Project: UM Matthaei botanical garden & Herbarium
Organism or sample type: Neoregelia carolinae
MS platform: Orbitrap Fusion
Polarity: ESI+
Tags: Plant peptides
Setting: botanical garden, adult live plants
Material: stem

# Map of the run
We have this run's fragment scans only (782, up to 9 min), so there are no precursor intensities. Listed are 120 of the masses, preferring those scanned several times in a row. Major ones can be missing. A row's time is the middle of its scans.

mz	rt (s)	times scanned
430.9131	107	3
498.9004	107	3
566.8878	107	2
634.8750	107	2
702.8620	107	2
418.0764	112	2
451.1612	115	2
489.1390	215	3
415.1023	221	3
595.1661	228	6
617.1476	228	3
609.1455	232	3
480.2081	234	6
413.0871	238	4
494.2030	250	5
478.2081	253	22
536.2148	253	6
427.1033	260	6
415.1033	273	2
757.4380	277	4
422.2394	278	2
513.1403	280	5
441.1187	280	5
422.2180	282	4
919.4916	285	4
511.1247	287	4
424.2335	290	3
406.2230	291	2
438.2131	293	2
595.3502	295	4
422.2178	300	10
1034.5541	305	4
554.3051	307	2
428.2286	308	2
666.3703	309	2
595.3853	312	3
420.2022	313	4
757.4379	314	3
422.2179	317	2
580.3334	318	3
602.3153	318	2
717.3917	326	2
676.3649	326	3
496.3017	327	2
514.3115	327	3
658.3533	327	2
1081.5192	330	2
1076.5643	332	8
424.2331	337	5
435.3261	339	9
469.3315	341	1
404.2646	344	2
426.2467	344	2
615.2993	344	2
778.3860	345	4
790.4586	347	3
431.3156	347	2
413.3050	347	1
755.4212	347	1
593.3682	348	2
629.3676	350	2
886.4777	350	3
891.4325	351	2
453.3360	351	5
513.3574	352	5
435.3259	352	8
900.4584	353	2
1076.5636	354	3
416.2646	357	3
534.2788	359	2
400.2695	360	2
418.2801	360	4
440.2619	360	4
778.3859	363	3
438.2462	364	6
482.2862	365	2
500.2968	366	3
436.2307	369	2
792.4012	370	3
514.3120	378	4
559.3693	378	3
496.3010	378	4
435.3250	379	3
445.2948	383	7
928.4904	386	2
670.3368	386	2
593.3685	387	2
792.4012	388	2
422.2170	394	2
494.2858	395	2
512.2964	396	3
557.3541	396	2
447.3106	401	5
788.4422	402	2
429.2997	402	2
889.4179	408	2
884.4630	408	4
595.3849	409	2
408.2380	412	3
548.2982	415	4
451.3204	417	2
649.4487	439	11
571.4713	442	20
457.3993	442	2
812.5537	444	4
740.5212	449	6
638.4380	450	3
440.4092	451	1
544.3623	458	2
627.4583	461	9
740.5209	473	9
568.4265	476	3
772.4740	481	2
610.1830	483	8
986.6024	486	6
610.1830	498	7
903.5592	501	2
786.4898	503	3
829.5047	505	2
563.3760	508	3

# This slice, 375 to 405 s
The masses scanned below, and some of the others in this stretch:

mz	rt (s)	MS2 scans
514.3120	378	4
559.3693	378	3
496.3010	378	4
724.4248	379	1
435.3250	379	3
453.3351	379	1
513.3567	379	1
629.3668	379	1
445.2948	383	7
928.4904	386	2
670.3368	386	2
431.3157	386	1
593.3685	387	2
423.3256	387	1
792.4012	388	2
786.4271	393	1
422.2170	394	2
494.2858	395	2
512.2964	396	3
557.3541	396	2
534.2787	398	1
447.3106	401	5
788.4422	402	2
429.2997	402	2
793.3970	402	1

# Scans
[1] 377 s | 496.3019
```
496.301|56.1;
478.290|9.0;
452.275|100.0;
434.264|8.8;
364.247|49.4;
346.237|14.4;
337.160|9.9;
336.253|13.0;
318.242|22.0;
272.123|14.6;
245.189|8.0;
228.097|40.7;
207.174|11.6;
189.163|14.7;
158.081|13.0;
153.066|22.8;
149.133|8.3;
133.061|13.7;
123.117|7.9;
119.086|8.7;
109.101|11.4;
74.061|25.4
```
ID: Ion formula C25H42N3O7+; adduct and structure open. Another ion of the same compound would help confirm this.
Fragment ions: 74.061 = C3H8NO+ | 109.101 = C8H13+ | 119.086 = C9H11+ | 123.117 = C9H15+ | 133.061 = C4H9N2O3+ | 149.133 = C11H17+ | 153.066 = C7H9N2O2+ | 158.081 = C7H12NO3+ | 189.163 = C14H21+ | 207.174 = C14H23O+ | 228.097 = C9H14N3O4+ | 272.123 = C11H18N3O5+ | 318.242 = C20H32NO2+ | 336.253 = C20H34NO3+ | 346.237 = C21H32NO3+ | 364.247 = C21H34NO4+ | 434.264 = C23H36N3O5+ | 452.275 = C23H38N3O6+ | 478.290 = C25H40N3O6+ | 496.301 = C25H42N3O7+ precursor

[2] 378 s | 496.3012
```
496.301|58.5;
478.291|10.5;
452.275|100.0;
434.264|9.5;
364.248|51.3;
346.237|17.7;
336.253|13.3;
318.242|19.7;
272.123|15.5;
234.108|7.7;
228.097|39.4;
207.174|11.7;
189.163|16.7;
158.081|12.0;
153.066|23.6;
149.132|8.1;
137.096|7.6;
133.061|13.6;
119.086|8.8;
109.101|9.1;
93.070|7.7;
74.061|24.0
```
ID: Ion formula C25H42N3O7+; adduct and structure open. Another ion of the same compound would help confirm this.
Fragment ions: 74.061 = C3H8NO+ | 93.070 = C7H9+ | 109.101 = C8H13+ | 119.086 = C9H11+ | 133.061 = C4H9N2O3+ | 137.096 = C9H13O+ | 149.132 = C11H17+ | 153.066 = C7H9N2O2+ | 158.081 = C7H12NO3+ | 189.163 = C14H21+ | 207.174 = C14H23O+ | 228.097 = C9H14N3O4+ | 234.108 = C8H16N3O5+ | 272.123 = C11H18N3O5+ | 318.242 = C20H32NO2+ | 336.253 = C20H34NO3+ | 346.237 = C21H32NO3+ | 364.248 = C21H34NO4+ | 434.264 = C23H36N3O5+ | 452.275 = C23H38N3O6+ | 478.291 = C25H40N3O6+ | 496.301 = C25H42N3O7+ precursor

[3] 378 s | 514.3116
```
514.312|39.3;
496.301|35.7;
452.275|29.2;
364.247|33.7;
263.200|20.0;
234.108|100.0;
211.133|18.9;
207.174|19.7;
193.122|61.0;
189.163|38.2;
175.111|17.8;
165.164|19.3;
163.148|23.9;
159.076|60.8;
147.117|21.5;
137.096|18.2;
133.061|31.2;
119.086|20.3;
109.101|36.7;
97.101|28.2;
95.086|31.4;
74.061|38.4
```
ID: Tentatively Eucalactam B, CCC(C)C1OC(=O)CNC(=O)CNC(=O)C(C(C)O)NC(=O)C(C)C(O)CC(O)CCC=CC1C or a related isomer (C25H43N3O8, [M+H]+).
Fragment ions: 74.061 = C3H8NO+ | 95.086 = C7H11+ | 97.101 = C7H13+ | 109.101 = C8H13+ | 119.086 = C9H11+ | 133.061 = C4H9N2O3+ | 137.096 = C9H13O+ | 147.117 = C11H15+ | 159.076 = C6H11N2O3+ | 163.148 = C12H19+ | 165.164 = C12H21+ | 175.111 = C12H15O+ | 189.163 = C14H21+ | 193.122 = C12H17O2+ | 207.174 = C14H23O+ | 211.133 = C12H19O3+ | 234.108 = C8H16N3O5+ | 263.200 = C17H27O2+ | 364.247 = C21H34NO4+ | 452.275 = C23H38N3O6+ | 496.301 = C25H42N3O7+ | 514.312 = C25H44N3O8+ precursor
Possible structures for C25H43N3O8 [M+H]+ (probability): Eucalactam B, CCC(C)C1OC(=O)CNC(=O)CNC(=O)C(C(C)O)NC(=O)C(C)C(O)CC(O)CCC=CC1C, p=0.41 | none of these, p=0.59

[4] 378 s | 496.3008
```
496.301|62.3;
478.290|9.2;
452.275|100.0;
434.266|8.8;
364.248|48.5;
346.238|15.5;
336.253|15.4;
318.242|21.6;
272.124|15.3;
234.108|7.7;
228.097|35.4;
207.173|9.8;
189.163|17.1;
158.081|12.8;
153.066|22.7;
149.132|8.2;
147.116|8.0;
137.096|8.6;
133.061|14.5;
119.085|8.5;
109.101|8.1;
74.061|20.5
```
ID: Appears at about the same time as scan 3, and the two masses fit one molecule, C25H43N3O8, as [M+H]+ there and [M+H-H2O]+ here. That would make the ion C25H42N3O7+.
Fragment ions: 74.061 = C3H8NO+ | 109.101 = C8H13+ | 119.085 = C9H11+ | 133.061 = C4H9N2O3+ | 137.096 = C9H13O+ | 147.116 = C11H15+ | 149.132 = C11H17+ | 153.066 = C7H9N2O2+ | 158.081 = C7H12NO3+ | 189.163 = C14H21+ | 228.097 = C9H14N3O4+ | 234.108 = C8H16N3O5+ | 272.124 = C11H18N3O5+ | 318.242 = C20H32NO2+ | 336.253 = C20H34NO3+ | 346.238 = C21H32NO3+ | 364.248 = C21H34NO4+ | 434.266 = C23H36N3O5+ | 452.275 = C23H38N3O6+ | 478.290 = C25H40N3O6+ | 496.301 = C25H42N3O7+ precursor

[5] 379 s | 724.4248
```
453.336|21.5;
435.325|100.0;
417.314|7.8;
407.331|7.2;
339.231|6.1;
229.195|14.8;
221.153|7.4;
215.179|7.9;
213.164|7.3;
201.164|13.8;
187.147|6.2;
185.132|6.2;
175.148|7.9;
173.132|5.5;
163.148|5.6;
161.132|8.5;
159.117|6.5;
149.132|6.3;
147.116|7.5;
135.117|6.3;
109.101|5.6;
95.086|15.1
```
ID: Ion formula probably C38H62NO12+.
Fragment ions: 95.086 = C7H11+ | 109.101 = C8H13+ | 135.117 = C10H15+ | 147.116 = C11H15+ | 149.132 = C11H17+ | 159.117 = C12H15+ | 161.132 = C12H17+ | 163.148 = C12H19+ | 173.132 = C13H17+ | 175.148 = C13H19+ | 187.147 = C14H19+ | 201.164 = C15H21+ | 213.164 = C16H21+ | 215.179 = C16H23+ | 221.153 = C14H21O2+ | 229.195 = C17H25+ | 339.231 = C23H31O2+ | 407.331 = C29H43O+ | 435.325 = C30H43O2+ | 453.336 = C30H45O3+
Possible structures for C38H58O12 [M+NH4]+ (probability): CC(=O)OC(C)(C)C1OC23OC1CC(C)C2C1(C)CCC24CC25CCC(OC(=O)OC2C(O)COC(O)C2O)C(C)(C)C5CCC4C1(C)C3O, p=0.07 | CC(=O)OC(C)(C)C1OC23OC1CC(C)C2C1(C)CCC24CC25CCC(OC(=O)OC2OCC(O)C(O)C2O)C(C)(C)C5CCC4C1(C)C3O, p=0.04 | none of these, p=0.89

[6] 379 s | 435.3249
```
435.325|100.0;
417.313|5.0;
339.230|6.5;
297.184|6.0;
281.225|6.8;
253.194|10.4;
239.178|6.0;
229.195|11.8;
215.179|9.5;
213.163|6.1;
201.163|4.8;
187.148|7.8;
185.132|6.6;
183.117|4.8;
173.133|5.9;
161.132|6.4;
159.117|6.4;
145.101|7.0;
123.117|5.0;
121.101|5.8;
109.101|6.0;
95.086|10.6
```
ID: Ion formula C30H43O2+; adduct and structure open.
Fragment ions: 95.086 = C7H11+ | 109.101 = C8H13+ | 121.101 = C9H13+ | 123.117 = C9H15+ | 145.101 = C11H13+ | 159.117 = C12H15+ | 161.132 = C12H17+ | 173.133 = C13H17+ | 183.117 = C14H15+ | 185.132 = C14H17+ | 187.148 = C14H19+ | 201.163 = C15H21+ | 213.163 = C16H21+ | 215.179 = C16H23+ | 229.195 = C17H25+ | 239.178 = C18H23+ | 253.194 = C19H25+ | 281.225 = C21H29+ | 297.184 = C20H25O2+ | 435.325 = C30H43O2+ precursor

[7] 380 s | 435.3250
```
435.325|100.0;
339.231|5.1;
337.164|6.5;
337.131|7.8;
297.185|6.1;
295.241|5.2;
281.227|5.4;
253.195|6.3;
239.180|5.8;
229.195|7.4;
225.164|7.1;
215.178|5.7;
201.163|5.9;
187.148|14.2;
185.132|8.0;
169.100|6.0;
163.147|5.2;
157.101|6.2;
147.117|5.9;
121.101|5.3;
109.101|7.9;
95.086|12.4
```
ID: Ion formula C30H43O2+; adduct and structure open.
Fragment ions: 95.086 = C7H11+ | 109.101 = C8H13+ | 121.101 = C9H13+ | 147.117 = C11H15+ | 157.101 = C12H13+ | 163.147 = C12H19+ | 169.100 = C13H13+ | 185.132 = C14H17+ | 187.148 = C14H19+ | 201.163 = C15H21+ | 225.164 = C17H21+ | 229.195 = C17H25+ | 239.180 = C18H23+ | 253.195 = C19H25+ | 281.227 = C21H29+ | 295.241 = C22H31+ | 297.185 = C20H25O2+ | 339.231 = C23H31O2+ | 435.325 = C30H43O2+ precursor

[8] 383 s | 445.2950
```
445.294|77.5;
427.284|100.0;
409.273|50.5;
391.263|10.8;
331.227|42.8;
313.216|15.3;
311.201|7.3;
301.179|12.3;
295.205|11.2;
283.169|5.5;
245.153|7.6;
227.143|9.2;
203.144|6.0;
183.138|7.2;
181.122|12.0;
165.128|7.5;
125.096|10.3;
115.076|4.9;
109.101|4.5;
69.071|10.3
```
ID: Ion formula C27H41O5+; adduct and structure open.
Fragment ions: 69.071 = C5H9+ | 109.101 = C8H13+ | 115.076 = C6H11O2+ | 125.096 = C8H13O+ | 165.128 = C11H17O+ | 181.122 = C11H17O2+ | 183.138 = C11H19O2+ | 203.144 = C14H19O+ | 227.143 = C16H19O+ | 245.153 = C16H21O2+ | 283.169 = C19H23O2+ | 295.205 = C21H27O+ | 301.179 = C19H25O3+ | 311.201 = C21H27O2+ | 313.216 = C21H29O2+ | 331.227 = C21H31O3+ | 391.263 = C27H35O2+ | 409.273 = C27H37O3+ | 427.284 = C27H39O4+ | 445.294 = C27H41O5+ precursor

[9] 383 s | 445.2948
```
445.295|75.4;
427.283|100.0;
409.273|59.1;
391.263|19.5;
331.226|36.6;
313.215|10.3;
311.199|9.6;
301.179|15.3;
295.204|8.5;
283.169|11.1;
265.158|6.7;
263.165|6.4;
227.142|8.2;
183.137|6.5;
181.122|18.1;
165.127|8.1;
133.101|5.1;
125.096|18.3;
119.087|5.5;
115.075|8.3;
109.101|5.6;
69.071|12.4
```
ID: Ion formula C27H41O5+; adduct and structure open.
Fragment ions: 69.071 = C5H9+ | 109.101 = C8H13+ | 115.075 = C6H11O2+ | 119.087 = C9H11+ | 125.096 = C8H13O+ | 133.101 = C10H13+ | 165.127 = C11H17O+ | 181.122 = C11H17O2+ | 183.137 = C11H19O2+ | 263.165 = C16H23O3+ | 283.169 = C19H23O2+ | 295.204 = C21H27O+ | 301.179 = C19H25O3+ | 311.199 = C21H27O2+ | 313.215 = C21H29O2+ | 331.226 = C21H31O3+ | 391.263 = C27H35O2+ | 409.273 = C27H37O3+ | 427.283 = C27H39O4+ | 445.295 = C27H41O5+ precursor

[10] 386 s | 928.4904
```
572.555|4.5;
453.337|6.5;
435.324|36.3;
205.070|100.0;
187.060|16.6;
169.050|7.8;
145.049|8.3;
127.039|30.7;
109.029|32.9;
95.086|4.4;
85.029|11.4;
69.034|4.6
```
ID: Ion C46H74NO18+, likely [M+NH4]+ of C46H70O18; structure open.
Fragment ions: 69.034 = C4H5O+ | 85.029 = C4H5O2+ | 95.086 = C7H11+ | 109.029 = C6H5O2+ | 127.039 = C6H7O3+ | 145.049 = C6H9O4+ | 169.050 = C8H9O4+ | 187.060 = C8H11O5+ | 205.070 = C8H13O6+ | 435.324 = C30H43O2+ | 453.337 = C30H45O3+

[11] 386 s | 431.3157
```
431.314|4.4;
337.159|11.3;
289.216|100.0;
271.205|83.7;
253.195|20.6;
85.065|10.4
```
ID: Ion formula C27H43O4+; adduct and structure open.
Fragment ions: 85.065 = C5H9O+ | 253.195 = C19H25+ | 271.205 = C19H27O+ | 289.216 = C19H29O2+ | 431.314 = C27H43O4+ precursor

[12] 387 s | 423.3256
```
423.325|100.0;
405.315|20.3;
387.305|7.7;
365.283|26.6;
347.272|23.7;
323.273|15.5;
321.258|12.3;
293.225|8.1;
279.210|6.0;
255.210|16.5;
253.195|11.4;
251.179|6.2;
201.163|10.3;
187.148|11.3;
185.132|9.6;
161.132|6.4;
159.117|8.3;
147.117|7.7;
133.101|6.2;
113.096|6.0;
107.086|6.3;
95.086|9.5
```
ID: Ion formula C29H43O2+; adduct and structure open.
Fragment ions: 95.086 = C7H11+ | 107.086 = C8H11+ | 113.096 = C7H13O+ | 133.101 = C10H13+ | 147.117 = C11H15+ | 159.117 = C12H15+ | 161.132 = C12H17+ | 185.132 = C14H17+ | 187.148 = C14H19+ | 201.163 = C15H21+ | 251.179 = C19H23+ | 253.195 = C19H25+ | 255.210 = C19H27+ | 279.210 = C21H27+ | 293.225 = C22H29+ | 321.258 = C24H33+ | 323.273 = C24H35+ | 347.272 = C26H35+ | 365.283 = C26H37O+ | 387.305 = C29H39+ | 405.315 = C29H41O+ | 423.325 = C29H43O2+ precursor

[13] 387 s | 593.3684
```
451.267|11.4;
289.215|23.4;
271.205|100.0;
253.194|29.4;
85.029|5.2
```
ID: Ion C33H53O9+, likely [M+H]+ of C33H52O9; structure open. Likely class: Steroids and steroid derivatives.
Fragment ions: 85.029 = C4H5O2+ | 253.194 = C19H25+ | 271.205 = C19H27O+

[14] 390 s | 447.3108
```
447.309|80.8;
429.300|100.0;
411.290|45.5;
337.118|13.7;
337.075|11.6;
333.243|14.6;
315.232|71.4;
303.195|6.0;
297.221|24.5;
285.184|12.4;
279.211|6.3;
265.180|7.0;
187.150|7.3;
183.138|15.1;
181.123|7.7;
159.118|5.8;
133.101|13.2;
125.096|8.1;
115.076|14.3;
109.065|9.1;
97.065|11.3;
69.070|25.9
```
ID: Ion formula C27H43O5+; adduct and structure open.
Fragment ions: 69.070 = C5H9+ | 97.065 = C6H9O+ | 109.065 = C7H9O+ | 115.076 = C6H11O2+ | 125.096 = C8H13O+ | 133.101 = C10H13+ | 159.118 = C12H15+ | 181.123 = C11H17O2+ | 183.138 = C11H19O2+ | 265.180 = C16H25O3+ | 285.184 = C19H25O2+ | 297.221 = C21H29O+ | 303.195 = C19H27O3+ | 315.232 = C21H31O2+ | 333.243 = C21H33O3+ | 411.290 = C27H39O3+ | 429.300 = C27H41O4+ | 447.309 = C27H43O5+ precursor

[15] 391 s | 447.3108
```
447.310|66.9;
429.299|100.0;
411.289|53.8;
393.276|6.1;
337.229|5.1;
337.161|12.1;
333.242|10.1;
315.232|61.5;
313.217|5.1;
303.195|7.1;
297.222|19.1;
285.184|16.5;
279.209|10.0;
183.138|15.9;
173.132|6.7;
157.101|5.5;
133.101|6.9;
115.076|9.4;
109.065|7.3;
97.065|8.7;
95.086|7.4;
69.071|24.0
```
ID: Ion formula C27H43O5+; adduct and structure open.
Fragment ions: 69.071 = C5H9+ | 95.086 = C7H11+ | 97.065 = C6H9O+ | 109.065 = C7H9O+ | 115.076 = C6H11O2+ | 133.101 = C10H13+ | 157.101 = C12H13+ | 173.132 = C13H17+ | 183.138 = C11H19O2+ | 285.184 = C19H25O2+ | 297.222 = C21H29O+ | 303.195 = C19H27O3+ | 313.217 = C21H29O2+ | 315.232 = C21H31O2+ | 333.242 = C21H33O3+ | 411.289 = C27H39O3+ | 429.299 = C27H41O4+ | 447.310 = C27H43O5+ precursor

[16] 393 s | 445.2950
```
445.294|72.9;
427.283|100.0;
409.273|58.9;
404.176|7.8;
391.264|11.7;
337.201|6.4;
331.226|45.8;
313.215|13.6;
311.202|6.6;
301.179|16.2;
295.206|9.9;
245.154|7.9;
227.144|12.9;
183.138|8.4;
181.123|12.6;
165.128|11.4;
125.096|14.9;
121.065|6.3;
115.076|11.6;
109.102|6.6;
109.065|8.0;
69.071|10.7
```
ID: Ion formula C27H41O5+; adduct and structure open.
Fragment ions: 69.071 = C5H9+ | 109.065 = C7H9O+ | 109.102 = C8H13+ | 115.076 = C6H11O2+ | 121.065 = C8H9O+ | 125.096 = C8H13O+ | 165.128 = C11H17O+ | 181.123 = C11H17O2+ | 183.138 = C11H19O2+ | 227.144 = C16H19O+ | 245.154 = C16H21O2+ | 295.206 = C21H27O+ | 301.179 = C19H25O3+ | 311.202 = C21H27O2+ | 313.215 = C21H29O2+ | 331.226 = C21H31O3+ | 337.201 = C19H29O5+ | 391.264 = C27H35O2+ | 409.273 = C27H37O3+ | 427.283 = C27H39O4+ | 445.294 = C27H41O5+ precursor

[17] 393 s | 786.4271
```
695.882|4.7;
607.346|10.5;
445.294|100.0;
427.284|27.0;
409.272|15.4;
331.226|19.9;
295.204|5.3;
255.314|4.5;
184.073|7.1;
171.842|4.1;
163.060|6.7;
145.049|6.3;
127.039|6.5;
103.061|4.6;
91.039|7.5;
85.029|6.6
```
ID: Ion C39H64NO15+, likely [M+NH4]+ of C39H60O15; structure open. Likely class: Steroids and steroid derivatives.
Fragment ions: 85.029 = C4H5O2+ | 91.039 = C3H7O3+ | 127.039 = C6H7O3+ | 145.049 = C6H9O4+ | 163.060 = C6H11O5+ | 331.226 = C21H31O3+ | 409.272 = C27H37O3+ | 427.284 = C27H39O4+ | 445.294 = C27H41O5+ | 607.346 = C33H51O10+

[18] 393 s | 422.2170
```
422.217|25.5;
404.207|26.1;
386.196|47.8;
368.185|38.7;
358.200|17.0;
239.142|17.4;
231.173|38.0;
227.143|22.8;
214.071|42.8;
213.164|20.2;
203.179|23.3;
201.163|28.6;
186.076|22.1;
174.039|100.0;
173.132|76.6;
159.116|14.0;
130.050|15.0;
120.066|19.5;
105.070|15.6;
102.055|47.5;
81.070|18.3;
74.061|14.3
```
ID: Ion formula C22H32NO7+; adduct and structure open.
Fragment ions: 74.061 = C3H8NO+ | 81.070 = C6H9+ | 102.055 = C4H8NO2+ | 105.070 = C8H9+ | 120.066 = C4H10NO3+ | 130.050 = C5H8NO3+ | 159.116 = C12H15+ | 173.132 = C13H17+ | 174.039 = C6H8NO5+ | 186.076 = C8H12NO4+ | 201.163 = C15H21+ | 203.179 = C15H23+ | 213.164 = C16H21+ | 214.071 = C9H12NO5+ | 227.143 = C16H19O+ | 231.173 = C16H23O+ | 239.142 = C17H19O+ | 368.185 = C22H26NO4+ | 386.196 = C22H28NO5+ | 404.207 = C22H30NO6+ | 422.217 = C22H32NO7+ precursor

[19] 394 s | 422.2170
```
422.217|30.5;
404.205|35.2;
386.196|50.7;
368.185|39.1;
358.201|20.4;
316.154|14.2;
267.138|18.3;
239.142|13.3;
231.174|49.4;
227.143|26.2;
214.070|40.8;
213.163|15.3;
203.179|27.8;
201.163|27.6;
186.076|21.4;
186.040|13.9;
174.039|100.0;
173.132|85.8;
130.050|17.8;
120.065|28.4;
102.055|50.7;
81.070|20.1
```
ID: Ion formula C22H32NO7+; adduct and structure open.
Fragment ions: 81.070 = C6H9+ | 102.055 = C4H8NO2+ | 120.065 = C4H10NO3+ | 130.050 = C5H8NO3+ | 173.132 = C13H17+ | 174.039 = C6H8NO5+ | 186.040 = C7H8NO5+ | 186.076 = C8H12NO4+ | 201.163 = C15H21+ | 203.179 = C15H23+ | 214.070 = C9H12NO5+ | 227.143 = C16H19O+ | 231.174 = C16H23O+ | 316.154 = C18H22NO4+ | 358.201 = C21H28NO4+ | 368.185 = C22H26NO4+ | 386.196 = C22H28NO5+ | 404.205 = C22H30NO6+ | 422.217 = C22H32NO7+ precursor

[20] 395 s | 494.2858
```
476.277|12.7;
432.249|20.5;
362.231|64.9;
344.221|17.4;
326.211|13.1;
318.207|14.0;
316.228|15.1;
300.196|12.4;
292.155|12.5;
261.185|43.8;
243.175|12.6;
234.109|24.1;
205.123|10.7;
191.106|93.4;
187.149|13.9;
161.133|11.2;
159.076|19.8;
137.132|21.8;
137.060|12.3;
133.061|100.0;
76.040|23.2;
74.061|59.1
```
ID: Ion formula probably C25H40N3O7+.
Fragment ions: 74.061 = C3H8NO+ | 76.040 = C2H6NO2+ | 133.061 = C4H9N2O3+ | 137.060 = C8H9O2+ | 137.132 = C10H17+ | 159.076 = C6H11N2O3+ | 161.133 = C12H17+ | 187.149 = C14H19+ | 191.106 = C12H15O2+ | 205.123 = C13H17O2+ | 234.109 = C8H16N3O5+ | 243.175 = C17H23O+ | 261.185 = C17H25O2+ | 292.155 = C16H22NO4+ | 300.196 = C19H26NO2+ | 316.228 = C20H30NO2+ | 318.207 = C19H28NO3+ | 326.211 = C21H28NO2+ | 362.231 = C21H32NO4+ | 432.249 = C23H34N3O5+ | 476.277 = C25H38N3O6+

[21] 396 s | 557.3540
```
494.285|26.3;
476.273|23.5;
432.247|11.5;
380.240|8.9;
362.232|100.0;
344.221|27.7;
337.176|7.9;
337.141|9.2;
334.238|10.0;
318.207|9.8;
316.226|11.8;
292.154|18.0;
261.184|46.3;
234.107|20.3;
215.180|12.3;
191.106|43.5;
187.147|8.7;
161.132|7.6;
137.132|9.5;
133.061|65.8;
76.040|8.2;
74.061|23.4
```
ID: Low-mass fragments fit 161.132 C12H17+, 137.132 C10H17+, 76.040 C2H6NO2+, 74.061 C3H8NO+.

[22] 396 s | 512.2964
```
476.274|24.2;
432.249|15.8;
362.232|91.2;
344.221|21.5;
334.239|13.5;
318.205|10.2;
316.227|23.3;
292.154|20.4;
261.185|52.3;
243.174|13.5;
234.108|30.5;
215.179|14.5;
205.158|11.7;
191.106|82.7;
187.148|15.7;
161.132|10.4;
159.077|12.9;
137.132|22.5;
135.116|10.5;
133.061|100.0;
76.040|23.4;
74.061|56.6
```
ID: Ion C25H42N3O8+, likely [M+H]+ of C25H41N3O8; structure open. Likely class: Peptidomimetics.
Fragment ions: 74.061 = C3H8NO+ | 76.040 = C2H6NO2+ | 133.061 = C4H9N2O3+ | 135.116 = C10H15+ | 137.132 = C10H17+ | 159.077 = C6H11N2O3+ | 161.132 = C12H17+ | 187.148 = C14H19+ | 191.106 = C12H15O2+ | 205.158 = C14H21O+ | 215.179 = C16H23+ | 234.108 = C8H16N3O5+ | 243.174 = C17H23O+ | 261.185 = C17H25O2+ | 292.154 = C16H22NO4+ | 316.227 = C20H30NO2+ | 318.205 = C19H28NO3+ | 334.239 = C20H32NO3+ | 344.221 = C21H30NO3+ | 362.232 = C21H32NO4+ | 432.249 = C23H34N3O5+ | 476.274 = C25H38N3O6+
Possible structures for C25H41N3O8 [M+H]+ (probability): CCC(C)C1OC(=O)CNC(=O)CNC(=O)C(C(C)O)NC(=O)C(C)C(O)CC(=O)CCC=CC1C (in silico), p=0.14 | none of these, p=0.86

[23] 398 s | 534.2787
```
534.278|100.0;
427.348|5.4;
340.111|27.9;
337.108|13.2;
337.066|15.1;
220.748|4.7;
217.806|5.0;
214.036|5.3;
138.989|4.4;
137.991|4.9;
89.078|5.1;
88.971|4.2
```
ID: Comes out with scan 22, and the two masses fit one molecule, C25H41N3O8, as [M+H]+ there and [M+Na]+ here. That would make the ion C25H41N3NaO8+.
Fragment ions: 214.036 = C8H8NO6+ | 337.066 = C12H14N2NaO8+ | 340.111 = C12H19N3NaO7+ | 534.278 = C25H41N3NaO8+ precursor

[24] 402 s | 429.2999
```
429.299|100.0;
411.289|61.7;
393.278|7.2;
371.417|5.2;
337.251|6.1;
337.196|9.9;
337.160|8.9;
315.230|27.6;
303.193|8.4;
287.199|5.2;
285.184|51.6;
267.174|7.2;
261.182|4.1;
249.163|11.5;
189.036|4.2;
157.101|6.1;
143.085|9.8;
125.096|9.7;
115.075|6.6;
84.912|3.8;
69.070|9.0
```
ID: Ion C27H41O4+, likely [M+H]+ of C27H40O4; structure open.
Fragment ions: 69.070 = C5H9+ | 115.075 = C6H11O2+ | 125.096 = C8H13O+ | 143.085 = C11H11+ | 157.101 = C12H13+ | 267.174 = C19H23O+ | 285.184 = C19H25O2+ | 393.278 = C27H37O2+ | 411.289 = C27H39O3+ | 429.299 = C27H41O4+ precursor

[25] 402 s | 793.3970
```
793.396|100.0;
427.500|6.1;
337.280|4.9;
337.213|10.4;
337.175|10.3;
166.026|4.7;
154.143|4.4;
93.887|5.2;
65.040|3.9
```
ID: Ion formula C39H62NaO15+; adduct and structure open. Another ion of the same compound would help confirm this.

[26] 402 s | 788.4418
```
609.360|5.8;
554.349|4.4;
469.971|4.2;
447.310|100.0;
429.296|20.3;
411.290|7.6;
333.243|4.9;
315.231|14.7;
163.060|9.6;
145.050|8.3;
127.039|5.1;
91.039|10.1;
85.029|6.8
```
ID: Ion C39H66NO15+, likely [M+NH4]+ of C39H62O15; structure open. Likely class: Steroids and steroid derivatives.
Fragment ions: 85.029 = C4H5O2+ | 91.039 = C3H7O3+ | 127.039 = C6H7O3+ | 145.050 = C6H9O4+ | 163.060 = C6H11O5+ | 315.231 = C21H31O2+ | 333.243 = C21H33O3+ | 411.290 = C27H39O3+ | 447.310 = C27H43O5+
Possible structures for C39H62O15 [M+NH4]+ (probability): CC1CCC2(OC1)OC1CC3C4CCC5CC(OC6OC(CO)C(OC7OC(CO)C(O)C(O)C7O)C(O)C6O)C(O)CC5(C)C4CC(=O)C3(C)C1C2C (in silico), p=0.11 | CC1CCC2(OC1)OC1CC3C4CCC5CC(OC6OC(CO)C(OC7OC(CO)C(O)C(O)C7O)C(O)C6O)CCC5(C)C4C(=O)C(O)C3(C)C1C2C, p=0.05 | none of these, p=0.84

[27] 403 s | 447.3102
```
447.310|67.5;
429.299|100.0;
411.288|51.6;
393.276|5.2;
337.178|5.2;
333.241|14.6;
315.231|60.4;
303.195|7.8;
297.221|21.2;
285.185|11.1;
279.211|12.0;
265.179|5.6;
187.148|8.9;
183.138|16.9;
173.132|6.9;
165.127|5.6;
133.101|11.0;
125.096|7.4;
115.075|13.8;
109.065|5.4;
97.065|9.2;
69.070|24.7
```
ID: Ion formula C27H43O5+; adduct and structure open.
Fragment ions: 69.070 = C5H9+ | 97.065 = C6H9O+ | 109.065 = C7H9O+ | 115.075 = C6H11O2+ | 125.096 = C8H13O+ | 133.101 = C10H13+ | 165.127 = C11H17O+ | 173.132 = C13H17+ | 183.138 = C11H19O2+ | 187.148 = C14H19+ | 265.179 = C16H25O3+ | 285.185 = C19H25O2+ | 297.221 = C21H29O+ | 303.195 = C19H27O3+ | 315.231 = C21H31O2+ | 333.241 = C21H33O3+ | 411.288 = C27H39O3+ | 429.299 = C27H41O4+ | 447.310 = C27H43O5+ precursor

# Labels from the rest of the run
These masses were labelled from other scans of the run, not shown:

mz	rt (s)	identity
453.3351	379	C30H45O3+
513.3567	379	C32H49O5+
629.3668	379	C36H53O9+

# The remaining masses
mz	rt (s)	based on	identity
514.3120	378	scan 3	tentatively Eucalactam B or an isomer, C25H43N3O8 [M+H]+
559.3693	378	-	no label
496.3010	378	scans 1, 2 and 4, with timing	probably [M+H-H2O]+ of the molecule that gives 514.3120 (tentatively Eucalactam B or an isomer)
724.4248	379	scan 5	tentatively C38H62NO12+
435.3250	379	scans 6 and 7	C30H43O2+
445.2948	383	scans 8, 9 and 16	C27H41O5+
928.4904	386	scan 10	probably C46H70O18 [M+NH4]+
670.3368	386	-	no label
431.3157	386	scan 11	C27H43O4+
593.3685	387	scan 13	probably C33H52O9 [M+H]+
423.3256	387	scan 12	C29H43O2+
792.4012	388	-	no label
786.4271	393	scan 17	probably C39H60O15 [M+NH4]+
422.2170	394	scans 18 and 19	C22H32NO7+
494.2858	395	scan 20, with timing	probably [M+H-H2O]+ of the molecule that gives 512.2964 (C25H41N3O8)
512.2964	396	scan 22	probably C25H41N3O8 [M+H]+
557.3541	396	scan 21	no label
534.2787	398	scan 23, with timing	probably [M+Na]+ of the molecule that gives 512.2964 (C25H41N3O8)
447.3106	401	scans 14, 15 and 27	C27H43O5+
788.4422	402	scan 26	probably C39H62O15 [M+NH4]+
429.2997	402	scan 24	probably C27H40O4 [M+H]+
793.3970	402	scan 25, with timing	probably [M+Na]+ of the molecule that gives 788.4422 (C39H62O15)

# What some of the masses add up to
- At 378 s, 2 masses probably come from one molecule, tentatively Eucalactam B or an isomer (C25H43N3O8): 514.3120 [M+H]+ and 496.3010 [M+H-H2O]+.
- At 396 s, 3 masses probably come from one molecule, C25H41N3O8: 512.2964 [M+H]+, 534.2787 [M+Na]+ and 494.2858 [M+H-H2O]+.
- At 402 s, 2 masses probably come from one molecule, C39H62O15: 788.4422 [M+NH4]+ and 793.3970 [M+Na]+.